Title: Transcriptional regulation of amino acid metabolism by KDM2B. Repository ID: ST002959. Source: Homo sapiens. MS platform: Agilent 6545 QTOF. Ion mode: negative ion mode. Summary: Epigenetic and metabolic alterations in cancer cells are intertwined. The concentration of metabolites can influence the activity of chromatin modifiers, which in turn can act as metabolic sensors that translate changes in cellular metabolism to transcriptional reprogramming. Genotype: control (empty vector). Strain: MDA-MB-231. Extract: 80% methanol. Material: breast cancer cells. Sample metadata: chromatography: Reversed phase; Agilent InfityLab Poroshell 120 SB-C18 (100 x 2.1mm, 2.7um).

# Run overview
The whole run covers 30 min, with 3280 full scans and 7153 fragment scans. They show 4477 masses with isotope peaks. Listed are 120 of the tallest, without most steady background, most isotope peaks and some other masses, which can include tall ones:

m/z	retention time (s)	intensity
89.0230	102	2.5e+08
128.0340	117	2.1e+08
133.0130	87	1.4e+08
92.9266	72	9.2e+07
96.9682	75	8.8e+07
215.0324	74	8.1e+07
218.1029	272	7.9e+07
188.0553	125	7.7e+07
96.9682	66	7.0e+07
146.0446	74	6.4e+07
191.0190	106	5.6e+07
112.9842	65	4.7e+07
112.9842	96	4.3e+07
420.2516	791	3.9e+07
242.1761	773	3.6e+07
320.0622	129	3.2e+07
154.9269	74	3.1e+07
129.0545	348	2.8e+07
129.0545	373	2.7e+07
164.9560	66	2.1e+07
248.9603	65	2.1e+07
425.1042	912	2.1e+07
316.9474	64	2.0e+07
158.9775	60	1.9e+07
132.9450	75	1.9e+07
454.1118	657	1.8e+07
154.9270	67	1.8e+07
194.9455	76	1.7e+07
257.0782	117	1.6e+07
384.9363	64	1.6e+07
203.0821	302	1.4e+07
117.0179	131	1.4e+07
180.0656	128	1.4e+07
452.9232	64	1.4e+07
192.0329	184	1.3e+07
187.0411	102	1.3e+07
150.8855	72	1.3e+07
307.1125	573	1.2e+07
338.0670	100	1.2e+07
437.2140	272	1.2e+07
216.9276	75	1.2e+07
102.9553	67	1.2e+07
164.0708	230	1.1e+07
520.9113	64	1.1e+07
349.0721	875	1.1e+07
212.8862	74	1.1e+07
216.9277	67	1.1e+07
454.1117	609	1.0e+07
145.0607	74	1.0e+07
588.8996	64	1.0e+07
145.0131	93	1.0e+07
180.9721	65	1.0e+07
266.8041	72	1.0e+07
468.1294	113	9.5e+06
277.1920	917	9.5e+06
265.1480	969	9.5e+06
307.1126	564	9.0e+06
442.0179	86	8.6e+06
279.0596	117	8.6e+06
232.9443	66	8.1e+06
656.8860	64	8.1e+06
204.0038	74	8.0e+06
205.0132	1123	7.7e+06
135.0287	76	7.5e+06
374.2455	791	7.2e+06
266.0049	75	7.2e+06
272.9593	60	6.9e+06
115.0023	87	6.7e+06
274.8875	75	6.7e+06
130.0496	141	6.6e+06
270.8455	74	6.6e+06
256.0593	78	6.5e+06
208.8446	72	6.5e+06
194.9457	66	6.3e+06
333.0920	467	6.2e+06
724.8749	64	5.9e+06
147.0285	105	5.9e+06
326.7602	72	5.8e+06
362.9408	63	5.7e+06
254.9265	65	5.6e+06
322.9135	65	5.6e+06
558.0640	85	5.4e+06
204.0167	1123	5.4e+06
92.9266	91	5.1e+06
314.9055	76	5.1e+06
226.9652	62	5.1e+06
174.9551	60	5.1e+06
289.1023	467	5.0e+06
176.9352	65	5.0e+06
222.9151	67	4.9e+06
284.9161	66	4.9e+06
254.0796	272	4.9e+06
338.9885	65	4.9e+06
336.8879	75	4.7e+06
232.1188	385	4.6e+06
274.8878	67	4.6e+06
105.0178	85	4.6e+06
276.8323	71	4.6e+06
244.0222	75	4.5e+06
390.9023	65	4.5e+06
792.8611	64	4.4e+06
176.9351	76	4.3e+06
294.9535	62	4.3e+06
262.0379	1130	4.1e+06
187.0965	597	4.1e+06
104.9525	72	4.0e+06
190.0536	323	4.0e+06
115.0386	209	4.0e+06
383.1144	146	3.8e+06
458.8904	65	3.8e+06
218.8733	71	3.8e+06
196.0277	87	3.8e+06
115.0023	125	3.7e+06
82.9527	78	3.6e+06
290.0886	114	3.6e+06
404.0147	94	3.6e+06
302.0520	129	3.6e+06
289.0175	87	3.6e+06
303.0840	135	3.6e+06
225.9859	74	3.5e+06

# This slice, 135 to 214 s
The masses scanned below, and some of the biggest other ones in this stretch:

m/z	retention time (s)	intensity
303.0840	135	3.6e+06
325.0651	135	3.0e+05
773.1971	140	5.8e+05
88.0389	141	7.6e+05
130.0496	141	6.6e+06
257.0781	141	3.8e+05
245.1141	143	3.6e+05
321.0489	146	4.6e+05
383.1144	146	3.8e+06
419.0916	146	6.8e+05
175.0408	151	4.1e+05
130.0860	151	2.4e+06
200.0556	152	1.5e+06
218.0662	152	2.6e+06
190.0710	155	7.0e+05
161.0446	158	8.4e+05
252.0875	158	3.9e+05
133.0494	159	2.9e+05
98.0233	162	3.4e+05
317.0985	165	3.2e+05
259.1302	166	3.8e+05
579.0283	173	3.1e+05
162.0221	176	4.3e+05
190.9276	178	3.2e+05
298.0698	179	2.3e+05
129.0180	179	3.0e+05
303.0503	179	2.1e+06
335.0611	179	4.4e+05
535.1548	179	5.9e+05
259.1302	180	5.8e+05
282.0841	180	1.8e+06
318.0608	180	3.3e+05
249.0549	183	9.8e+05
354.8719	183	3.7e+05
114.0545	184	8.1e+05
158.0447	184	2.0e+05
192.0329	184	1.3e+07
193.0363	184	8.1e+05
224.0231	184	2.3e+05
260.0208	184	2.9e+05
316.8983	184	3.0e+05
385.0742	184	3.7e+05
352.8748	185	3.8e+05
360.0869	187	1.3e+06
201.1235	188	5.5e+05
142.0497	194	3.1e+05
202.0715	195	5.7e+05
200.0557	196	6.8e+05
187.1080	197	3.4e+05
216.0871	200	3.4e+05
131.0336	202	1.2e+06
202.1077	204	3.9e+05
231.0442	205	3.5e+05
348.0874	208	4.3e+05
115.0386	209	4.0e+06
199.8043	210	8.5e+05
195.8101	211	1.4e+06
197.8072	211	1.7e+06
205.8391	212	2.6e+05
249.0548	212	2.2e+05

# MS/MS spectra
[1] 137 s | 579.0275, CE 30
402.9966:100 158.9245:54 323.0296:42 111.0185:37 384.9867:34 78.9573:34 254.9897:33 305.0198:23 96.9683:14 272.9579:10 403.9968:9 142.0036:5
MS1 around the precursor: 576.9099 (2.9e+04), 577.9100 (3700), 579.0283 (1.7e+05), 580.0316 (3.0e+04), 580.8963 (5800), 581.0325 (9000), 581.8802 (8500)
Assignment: Peaks explained: 323.0296 C14H12O7P-, 305.0198 C14H10O6P-, 254.9897 C6H8O9P-, 111.0185 C4H3N2O2-. C15H22N2O18P2, seen as [M-H]-. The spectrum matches Uridine 5'-diphosphoglucuronic acid, O=C(O)C1OC(OP(=O)(O)OP(=O)(O)OCC2OC(n3ccc(=O)[nH]c3=O)C(O)C2O)C(O)C(O)C1O (MSI level 2). Isomers are not excluded. Class: Pyrimidine nucleotides.

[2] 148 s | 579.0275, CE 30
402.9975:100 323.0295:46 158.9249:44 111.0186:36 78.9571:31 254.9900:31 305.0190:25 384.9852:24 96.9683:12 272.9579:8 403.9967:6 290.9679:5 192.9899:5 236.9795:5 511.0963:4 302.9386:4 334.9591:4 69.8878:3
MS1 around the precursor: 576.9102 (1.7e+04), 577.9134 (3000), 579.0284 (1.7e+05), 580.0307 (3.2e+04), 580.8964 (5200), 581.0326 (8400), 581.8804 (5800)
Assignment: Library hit: Uridine 5'-diphosphoglucuronic acid; C15H22N2O18P2; [M-H]-; O=C(O)C1OC(OP(=O)(O)OP(=O)(O)OCC2OC(n3ccc(=O)[nH]c3=O)C(O)C2O)C(O)C(O)C1O. A positional isomer or stereoisomer could give the same spectrum. (Nucleosides, nucleotides, and analogues > Pyrimidine nucleotides)

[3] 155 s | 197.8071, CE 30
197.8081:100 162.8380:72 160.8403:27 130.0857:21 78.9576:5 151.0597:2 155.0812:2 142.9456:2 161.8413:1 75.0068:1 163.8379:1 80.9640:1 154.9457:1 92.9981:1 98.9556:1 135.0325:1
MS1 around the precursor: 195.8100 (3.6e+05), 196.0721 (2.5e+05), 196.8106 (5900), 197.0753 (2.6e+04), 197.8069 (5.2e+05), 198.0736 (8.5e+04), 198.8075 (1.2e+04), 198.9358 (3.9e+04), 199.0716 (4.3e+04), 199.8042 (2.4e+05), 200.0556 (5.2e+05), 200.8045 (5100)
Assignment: Likely inorganic or metal-containing ion. This scan alone may not settle the call. Confidence 0.78.

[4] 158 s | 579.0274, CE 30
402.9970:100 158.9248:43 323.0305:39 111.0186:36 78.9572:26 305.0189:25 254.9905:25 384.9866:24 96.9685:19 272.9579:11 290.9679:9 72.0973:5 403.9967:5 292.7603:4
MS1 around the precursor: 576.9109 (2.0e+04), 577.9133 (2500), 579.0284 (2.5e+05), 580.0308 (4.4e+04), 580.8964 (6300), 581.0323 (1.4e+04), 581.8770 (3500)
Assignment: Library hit: Uridine 5'-diphosphoglucuronic acid; C15H22N2O18P2; [M-H]-; O=C(O)C1OC(OP(=O)(O)OP(=O)(O)OCC2OC(n3ccc(=O)[nH]c3=O)C(O)C2O)C(O)C(O)C1O. Isomers are not excluded. (Nucleosides, nucleotides, and analogues > Pyrimidine nucleotides)

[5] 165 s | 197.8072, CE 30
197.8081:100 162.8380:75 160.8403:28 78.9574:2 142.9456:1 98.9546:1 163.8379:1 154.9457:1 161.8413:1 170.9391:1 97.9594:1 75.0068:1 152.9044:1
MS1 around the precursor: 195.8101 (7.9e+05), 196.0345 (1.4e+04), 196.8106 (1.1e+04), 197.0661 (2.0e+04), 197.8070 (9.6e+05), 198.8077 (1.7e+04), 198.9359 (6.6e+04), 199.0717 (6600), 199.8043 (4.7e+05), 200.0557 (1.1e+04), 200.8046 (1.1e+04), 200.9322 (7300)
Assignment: Likely inorganic or metal-containing ion. Confidence 0.80.

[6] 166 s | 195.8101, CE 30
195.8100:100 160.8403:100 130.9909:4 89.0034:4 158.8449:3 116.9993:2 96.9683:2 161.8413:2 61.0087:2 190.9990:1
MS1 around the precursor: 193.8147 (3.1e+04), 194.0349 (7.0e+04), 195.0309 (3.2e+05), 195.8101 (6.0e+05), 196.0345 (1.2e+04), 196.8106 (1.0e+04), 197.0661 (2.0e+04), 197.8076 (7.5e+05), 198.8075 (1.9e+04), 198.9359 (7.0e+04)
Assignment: Likely inorganic or metal-containing ion. Confidence 0.80.

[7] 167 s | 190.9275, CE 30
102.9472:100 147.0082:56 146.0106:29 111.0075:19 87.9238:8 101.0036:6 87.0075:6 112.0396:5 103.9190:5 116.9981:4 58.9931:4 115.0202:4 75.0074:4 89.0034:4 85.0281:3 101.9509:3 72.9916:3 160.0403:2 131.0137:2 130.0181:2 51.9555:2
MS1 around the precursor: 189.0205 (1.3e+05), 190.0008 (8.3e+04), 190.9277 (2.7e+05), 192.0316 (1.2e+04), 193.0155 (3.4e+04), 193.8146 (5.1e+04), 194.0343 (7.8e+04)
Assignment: Likely inorganic or metal-containing ion. This scan alone may not settle the call. Confidence 0.78.

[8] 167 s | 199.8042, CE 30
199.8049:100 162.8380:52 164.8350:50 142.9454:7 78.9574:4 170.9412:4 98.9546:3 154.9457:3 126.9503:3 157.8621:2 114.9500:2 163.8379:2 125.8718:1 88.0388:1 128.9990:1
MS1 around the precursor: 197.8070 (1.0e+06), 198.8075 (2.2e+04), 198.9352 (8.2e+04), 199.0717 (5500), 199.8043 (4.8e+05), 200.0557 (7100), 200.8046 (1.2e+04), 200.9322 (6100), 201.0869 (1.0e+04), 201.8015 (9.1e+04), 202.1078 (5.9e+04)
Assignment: Likely inorganic or metal-containing ion. Confidence 0.80.

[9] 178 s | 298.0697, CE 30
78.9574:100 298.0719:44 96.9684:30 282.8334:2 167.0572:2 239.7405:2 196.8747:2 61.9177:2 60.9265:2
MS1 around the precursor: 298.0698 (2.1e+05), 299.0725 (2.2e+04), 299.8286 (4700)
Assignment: C9H17NO8P-; most likely C9H18NO8P as [M-H]-. No structure assigned. This scan alone may not settle the call. Confidence 0.87.
Chance of each structure for C9H18NO8P [M-H]-: Phosphopantothenic acid, CC(C)(COP(=O)(O)O)C(O)C(=O)NCCC(=O)O (0.37); CC(C)(CO)C(O)C(=O)NCCC(=O)OP(=O)(O)O (0.05); none of these (0.58)

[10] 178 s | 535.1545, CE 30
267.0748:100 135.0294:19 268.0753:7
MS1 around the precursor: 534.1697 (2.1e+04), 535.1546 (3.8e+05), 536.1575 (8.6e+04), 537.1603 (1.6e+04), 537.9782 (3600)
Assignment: Composition C20H23N8O10-; not identified further. Confidence 0.99. Likely class: Purine nucleosides.

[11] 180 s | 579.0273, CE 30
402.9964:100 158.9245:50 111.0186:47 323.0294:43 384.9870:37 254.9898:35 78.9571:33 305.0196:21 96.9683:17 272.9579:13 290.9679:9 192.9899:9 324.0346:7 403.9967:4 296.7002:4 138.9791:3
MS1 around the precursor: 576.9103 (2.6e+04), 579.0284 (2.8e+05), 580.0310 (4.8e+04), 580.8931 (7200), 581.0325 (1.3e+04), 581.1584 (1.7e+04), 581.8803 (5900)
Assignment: Uridine 5'-diphosphoglucuronic acid, C15H22N2O18P2, [M-H]-, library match (level 2). SMILES OC1C(O)C(OP(=O)(O)OP(=O)(O)OCC2OC(n3ccc(=O)[nH]c3=O)C(O)C2O)OC(C(=O)O)C1O A positional isomer or stereoisomer could give the same spectrum. (Nucleosides, nucleotides, and analogues / Pyrimidine nucleotides)

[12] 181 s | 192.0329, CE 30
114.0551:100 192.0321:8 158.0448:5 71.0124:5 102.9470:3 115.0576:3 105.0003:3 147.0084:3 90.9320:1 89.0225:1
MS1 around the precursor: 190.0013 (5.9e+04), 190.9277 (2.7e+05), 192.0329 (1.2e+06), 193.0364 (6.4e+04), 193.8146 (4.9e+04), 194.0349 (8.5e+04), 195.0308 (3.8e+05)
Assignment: Peaks explained: 158.0448 C6H8NO4-, 114.0551 C5H8NO2-, 71.0124 C3H3O2-. C6H10NO4S-; most likely C6H11NO4S as [M-H]-. No structure assigned. Confidence 1.00. Likely class: Carboxylic acids and derivatives.
Chance of each structure for C6H11NO4S [M-H]-: 2-(1-carboxyethylamino)-3-sulfanylpropanoic acid, CC(NC(CS)C(=O)O)C(=O)O (0.09); 2-(2-sulfanylethylamino)butanedioic acid, O=C(O)CC(NCCS)C(=O)O (0.05); none of these (0.86)

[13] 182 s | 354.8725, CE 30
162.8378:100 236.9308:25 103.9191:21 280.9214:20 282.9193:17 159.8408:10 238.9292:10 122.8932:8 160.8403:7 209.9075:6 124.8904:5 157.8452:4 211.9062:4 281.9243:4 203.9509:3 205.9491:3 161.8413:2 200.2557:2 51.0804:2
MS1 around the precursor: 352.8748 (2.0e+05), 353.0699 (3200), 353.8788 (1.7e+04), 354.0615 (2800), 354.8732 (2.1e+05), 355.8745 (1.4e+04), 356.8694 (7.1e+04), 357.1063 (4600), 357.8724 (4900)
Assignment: Likely inorganic or metal-containing ion. Confidence 0.80.

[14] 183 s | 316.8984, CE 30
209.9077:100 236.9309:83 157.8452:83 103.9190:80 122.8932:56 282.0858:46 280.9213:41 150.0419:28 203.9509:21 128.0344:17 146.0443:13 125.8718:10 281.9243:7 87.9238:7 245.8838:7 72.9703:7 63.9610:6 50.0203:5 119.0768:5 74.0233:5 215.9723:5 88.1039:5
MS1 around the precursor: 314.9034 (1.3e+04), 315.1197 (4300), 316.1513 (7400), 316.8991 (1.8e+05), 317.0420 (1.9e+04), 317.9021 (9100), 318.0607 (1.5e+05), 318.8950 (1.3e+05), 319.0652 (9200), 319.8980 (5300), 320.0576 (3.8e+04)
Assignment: Likely inorganic or metal-containing ion. Confidence 0.80.

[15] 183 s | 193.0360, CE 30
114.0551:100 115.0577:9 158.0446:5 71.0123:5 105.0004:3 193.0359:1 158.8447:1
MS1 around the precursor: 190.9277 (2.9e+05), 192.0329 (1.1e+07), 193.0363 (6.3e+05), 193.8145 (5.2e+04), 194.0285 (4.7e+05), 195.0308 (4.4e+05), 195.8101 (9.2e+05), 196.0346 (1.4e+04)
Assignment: Formula: undetermined. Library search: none.

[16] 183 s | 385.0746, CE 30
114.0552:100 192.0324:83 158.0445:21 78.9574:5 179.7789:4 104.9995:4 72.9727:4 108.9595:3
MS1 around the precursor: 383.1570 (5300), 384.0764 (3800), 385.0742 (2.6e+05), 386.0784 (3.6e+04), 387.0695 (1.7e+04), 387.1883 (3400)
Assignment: Elutes with scan 12, and the two masses fit one molecule, C6H11NO4S, as [M-H]- there and [2M-H]- here. So this ion is probably C12H21N2O8S2-.

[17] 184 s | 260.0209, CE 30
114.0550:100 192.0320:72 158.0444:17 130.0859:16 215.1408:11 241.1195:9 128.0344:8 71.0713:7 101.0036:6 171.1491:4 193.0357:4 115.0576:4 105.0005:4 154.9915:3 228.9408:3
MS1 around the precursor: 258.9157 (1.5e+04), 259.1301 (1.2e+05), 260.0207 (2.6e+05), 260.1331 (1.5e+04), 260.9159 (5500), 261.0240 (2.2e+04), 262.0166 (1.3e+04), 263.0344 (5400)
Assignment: Comes out with scan 12, and together they fit one molecule, C6H11NO4S, as [M-H]- there and [M-H+HCOONa]- here. The ion is then C7H11NNaO6S-.

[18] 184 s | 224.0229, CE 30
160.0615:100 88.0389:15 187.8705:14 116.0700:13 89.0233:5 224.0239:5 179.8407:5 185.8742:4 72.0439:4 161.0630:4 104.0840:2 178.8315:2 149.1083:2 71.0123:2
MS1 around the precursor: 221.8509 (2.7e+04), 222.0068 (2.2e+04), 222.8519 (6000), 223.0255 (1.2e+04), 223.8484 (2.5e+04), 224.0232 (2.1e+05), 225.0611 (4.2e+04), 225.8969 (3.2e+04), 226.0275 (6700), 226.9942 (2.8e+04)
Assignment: Formula: undetermined. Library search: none.

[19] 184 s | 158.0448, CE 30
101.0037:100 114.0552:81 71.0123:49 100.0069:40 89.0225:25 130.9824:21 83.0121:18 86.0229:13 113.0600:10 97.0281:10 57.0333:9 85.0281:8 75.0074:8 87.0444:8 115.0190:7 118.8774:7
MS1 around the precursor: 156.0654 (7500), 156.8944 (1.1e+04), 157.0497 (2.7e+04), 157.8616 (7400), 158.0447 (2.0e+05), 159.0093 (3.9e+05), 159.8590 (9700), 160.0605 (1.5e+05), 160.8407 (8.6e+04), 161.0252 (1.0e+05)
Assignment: Neutral losses: CO2 to 114.0552, C2H5NO2 to 83.0121. Formula: undetermined. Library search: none.

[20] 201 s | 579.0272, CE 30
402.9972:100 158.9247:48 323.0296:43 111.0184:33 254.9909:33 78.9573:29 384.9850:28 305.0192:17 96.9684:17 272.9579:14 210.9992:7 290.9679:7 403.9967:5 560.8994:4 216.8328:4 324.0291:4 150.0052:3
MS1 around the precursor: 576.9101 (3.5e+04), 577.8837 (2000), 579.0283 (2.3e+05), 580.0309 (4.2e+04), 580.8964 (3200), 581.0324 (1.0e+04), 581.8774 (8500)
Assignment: Assigned ions: 323.0296 C14H12O7P-, 111.0184 C4H3N2O2-. Level 2: Uridine 5'-diphosphoglucuronic acid | C15H22N2O18P2 | [M-H]- | O=C(O)C1OC(OP(=O)(O)OP(=O)(O)OCC2OC(n3ccc(=O)[nH]c3=O)C(O)C2O)C(O)C(O)C1O Isomers are not excluded. Class: Nucleosides, nucleotides, and analogues > Pyrimidine nucleotides.

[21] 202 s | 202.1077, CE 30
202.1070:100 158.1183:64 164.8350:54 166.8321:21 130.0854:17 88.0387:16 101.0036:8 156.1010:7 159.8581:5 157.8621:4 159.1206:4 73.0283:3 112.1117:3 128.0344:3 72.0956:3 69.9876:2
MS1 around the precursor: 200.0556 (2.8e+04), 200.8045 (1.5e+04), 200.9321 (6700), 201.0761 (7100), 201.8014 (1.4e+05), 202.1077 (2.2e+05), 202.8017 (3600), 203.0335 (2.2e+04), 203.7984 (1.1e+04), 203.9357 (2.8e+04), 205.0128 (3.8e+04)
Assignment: Composition C9H16NO4-; not identified further. Confidence 0.91. Likely class: Carboxylic acids and derivatives.

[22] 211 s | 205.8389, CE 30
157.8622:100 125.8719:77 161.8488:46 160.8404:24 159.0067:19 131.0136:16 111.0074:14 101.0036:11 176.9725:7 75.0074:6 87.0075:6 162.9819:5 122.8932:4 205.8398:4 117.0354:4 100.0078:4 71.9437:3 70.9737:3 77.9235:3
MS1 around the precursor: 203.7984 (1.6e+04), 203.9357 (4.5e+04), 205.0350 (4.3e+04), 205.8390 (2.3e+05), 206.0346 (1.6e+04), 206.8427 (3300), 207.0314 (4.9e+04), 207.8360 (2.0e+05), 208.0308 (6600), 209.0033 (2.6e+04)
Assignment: Neutral losses: CO2 to 161.8488. Formula: undetermined. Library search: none.

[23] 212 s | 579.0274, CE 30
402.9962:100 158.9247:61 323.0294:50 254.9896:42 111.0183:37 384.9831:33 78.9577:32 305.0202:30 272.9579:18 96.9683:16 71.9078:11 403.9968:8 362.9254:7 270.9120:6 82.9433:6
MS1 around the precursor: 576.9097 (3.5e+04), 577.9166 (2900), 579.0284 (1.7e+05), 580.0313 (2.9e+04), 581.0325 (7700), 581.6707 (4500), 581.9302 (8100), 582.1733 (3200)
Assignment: Peaks explained: 323.0294 C14H12O7P-, 254.9896 C6H8O9P-. Level 2: Uridine 5'-diphosphoglucuronic acid | C15H22N2O18P2 | [M-H]- | O=C(O)C1OC(OP(=O)(O)OP(=O)(O)OCC2OC(n3ccc(=O)[nH]c3=O)C(O)C2O)C(O)C(O)C1O A positional isomer or stereoisomer could give the same spectrum. Belongs to Nucleosides, nucleotides, and analogues > Pyrimidine nucleotides.

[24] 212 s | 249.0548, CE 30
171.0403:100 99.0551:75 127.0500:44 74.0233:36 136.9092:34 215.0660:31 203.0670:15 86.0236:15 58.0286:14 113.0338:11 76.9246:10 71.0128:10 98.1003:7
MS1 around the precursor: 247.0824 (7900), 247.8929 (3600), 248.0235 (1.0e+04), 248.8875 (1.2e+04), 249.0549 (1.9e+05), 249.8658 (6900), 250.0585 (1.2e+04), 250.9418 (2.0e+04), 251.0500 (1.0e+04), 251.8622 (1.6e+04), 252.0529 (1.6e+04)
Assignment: C8H13N2O5S-; most likely C8H14N2O5S as [M-H]-. No structure assigned. Confidence 0.96. Likely class: Carboxylic acids and derivatives.
Chance of each structure for C8H14N2O5S [M-H]-: CC(O)C(=O)NC(CS)C(=O)NCC(=O)O (in silico) (0.17); none of these (0.83)

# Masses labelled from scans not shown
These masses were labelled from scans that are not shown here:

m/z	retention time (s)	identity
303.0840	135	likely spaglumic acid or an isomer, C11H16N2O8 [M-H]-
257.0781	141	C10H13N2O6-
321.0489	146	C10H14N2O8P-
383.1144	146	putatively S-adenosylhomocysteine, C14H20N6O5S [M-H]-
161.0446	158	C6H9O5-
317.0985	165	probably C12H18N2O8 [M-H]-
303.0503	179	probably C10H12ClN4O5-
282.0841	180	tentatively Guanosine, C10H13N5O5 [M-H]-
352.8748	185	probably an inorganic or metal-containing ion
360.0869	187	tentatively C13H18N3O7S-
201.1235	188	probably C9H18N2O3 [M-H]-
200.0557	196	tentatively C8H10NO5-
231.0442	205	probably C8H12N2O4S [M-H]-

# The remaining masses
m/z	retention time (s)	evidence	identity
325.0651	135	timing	probably [M+Na-2H]- of the molecule that gives 303.0840 (likely spaglumic acid or an isomer)
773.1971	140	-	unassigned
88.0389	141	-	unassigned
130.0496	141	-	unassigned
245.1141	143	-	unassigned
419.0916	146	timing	probably [M+Cl]- of the molecule that gives 383.1144 (putatively S-adenosylhomocysteine)
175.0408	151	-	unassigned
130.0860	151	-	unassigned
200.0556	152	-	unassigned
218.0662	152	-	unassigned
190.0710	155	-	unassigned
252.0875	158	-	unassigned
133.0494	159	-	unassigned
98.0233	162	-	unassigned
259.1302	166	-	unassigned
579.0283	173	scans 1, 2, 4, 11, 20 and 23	putatively Uridine 5'-diphosphoglucuronic acid or an isomer, C15H22N2O18P2 [M-H]-
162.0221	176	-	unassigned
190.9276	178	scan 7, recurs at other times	probably an inorganic or metal-containing ion (perhaps background, or a peak's tail)
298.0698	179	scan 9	probably C9H18NO8P [M-H]-
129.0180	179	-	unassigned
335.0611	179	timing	probably [M-H+HCOONa]- of the molecule that gives 303.0503 (C10H12N4O5)
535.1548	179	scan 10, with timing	probably [2M-H]- of the molecule that gives 303.0503 (C10H12N4O5)
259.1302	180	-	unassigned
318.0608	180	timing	probably [M+Cl]- of the molecule that gives 282.0841 (tentatively Guanosine)
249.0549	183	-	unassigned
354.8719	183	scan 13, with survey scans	probably an isotope peak of 352.8748
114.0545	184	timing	probably an in-source fragment of the molecule that gives 192.0329 (C6H11NO4S)
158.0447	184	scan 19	unassigned
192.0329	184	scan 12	probably C6H11NO4S [M-H]-
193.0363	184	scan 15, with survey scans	probably an isotope peak of 192.0329
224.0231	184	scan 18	unassigned
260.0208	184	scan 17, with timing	probably [M-H+HCOONa]- of the molecule that gives 192.0329 (C6H11NO4S)
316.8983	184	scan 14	probably an inorganic or metal-containing ion
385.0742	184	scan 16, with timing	probably [2M-H]- of the molecule that gives 192.0329 (C6H11NO4S)
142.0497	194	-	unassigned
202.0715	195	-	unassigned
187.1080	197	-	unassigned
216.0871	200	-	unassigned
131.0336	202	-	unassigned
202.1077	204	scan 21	C9H16NO4-
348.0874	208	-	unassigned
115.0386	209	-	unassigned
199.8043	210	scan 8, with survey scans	probably an isotope peak of 197.8072
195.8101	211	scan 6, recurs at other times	probably an inorganic or metal-containing ion (perhaps background, or a peak's tail)
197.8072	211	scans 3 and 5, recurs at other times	probably an inorganic or metal-containing ion (perhaps background, or a peak's tail)
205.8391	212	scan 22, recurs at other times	unassigned (perhaps background, or a peak's tail)
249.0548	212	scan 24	probably C8H14N2O5S [M-H]-

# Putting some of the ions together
- At 135 s, 2 masses probably come from one molecule, likely spaglumic acid or an isomer (C11H16N2O8): 303.0840 [M-H]- and 325.0651 [M+Na-2H]-.
- At 146 s, 2 masses probably come from one molecule, putatively S-adenosylhomocysteine (C14H20N6O5S): 383.1144 [M-H]- and 419.0916 [M+Cl]-.
- At 179 s, 3 masses probably come from one molecule, C10H12N4O5: 303.0503 [M+Cl]-, 335.0611 [M-H+HCOONa]- and 535.1548 [2M-H]-.
- At 180 s, 2 masses probably come from one molecule, tentatively Guanosine (C10H13N5O5): 282.0841 [M-H]- and 318.0608 [M+Cl]-.
- At 184 s, 4 masses probably come from one molecule, C6H11NO4S: 192.0329 [M-H]-, 260.0208 [M-H+HCOONa]-, 385.0742 [2M-H]- and 114.0545 fragment.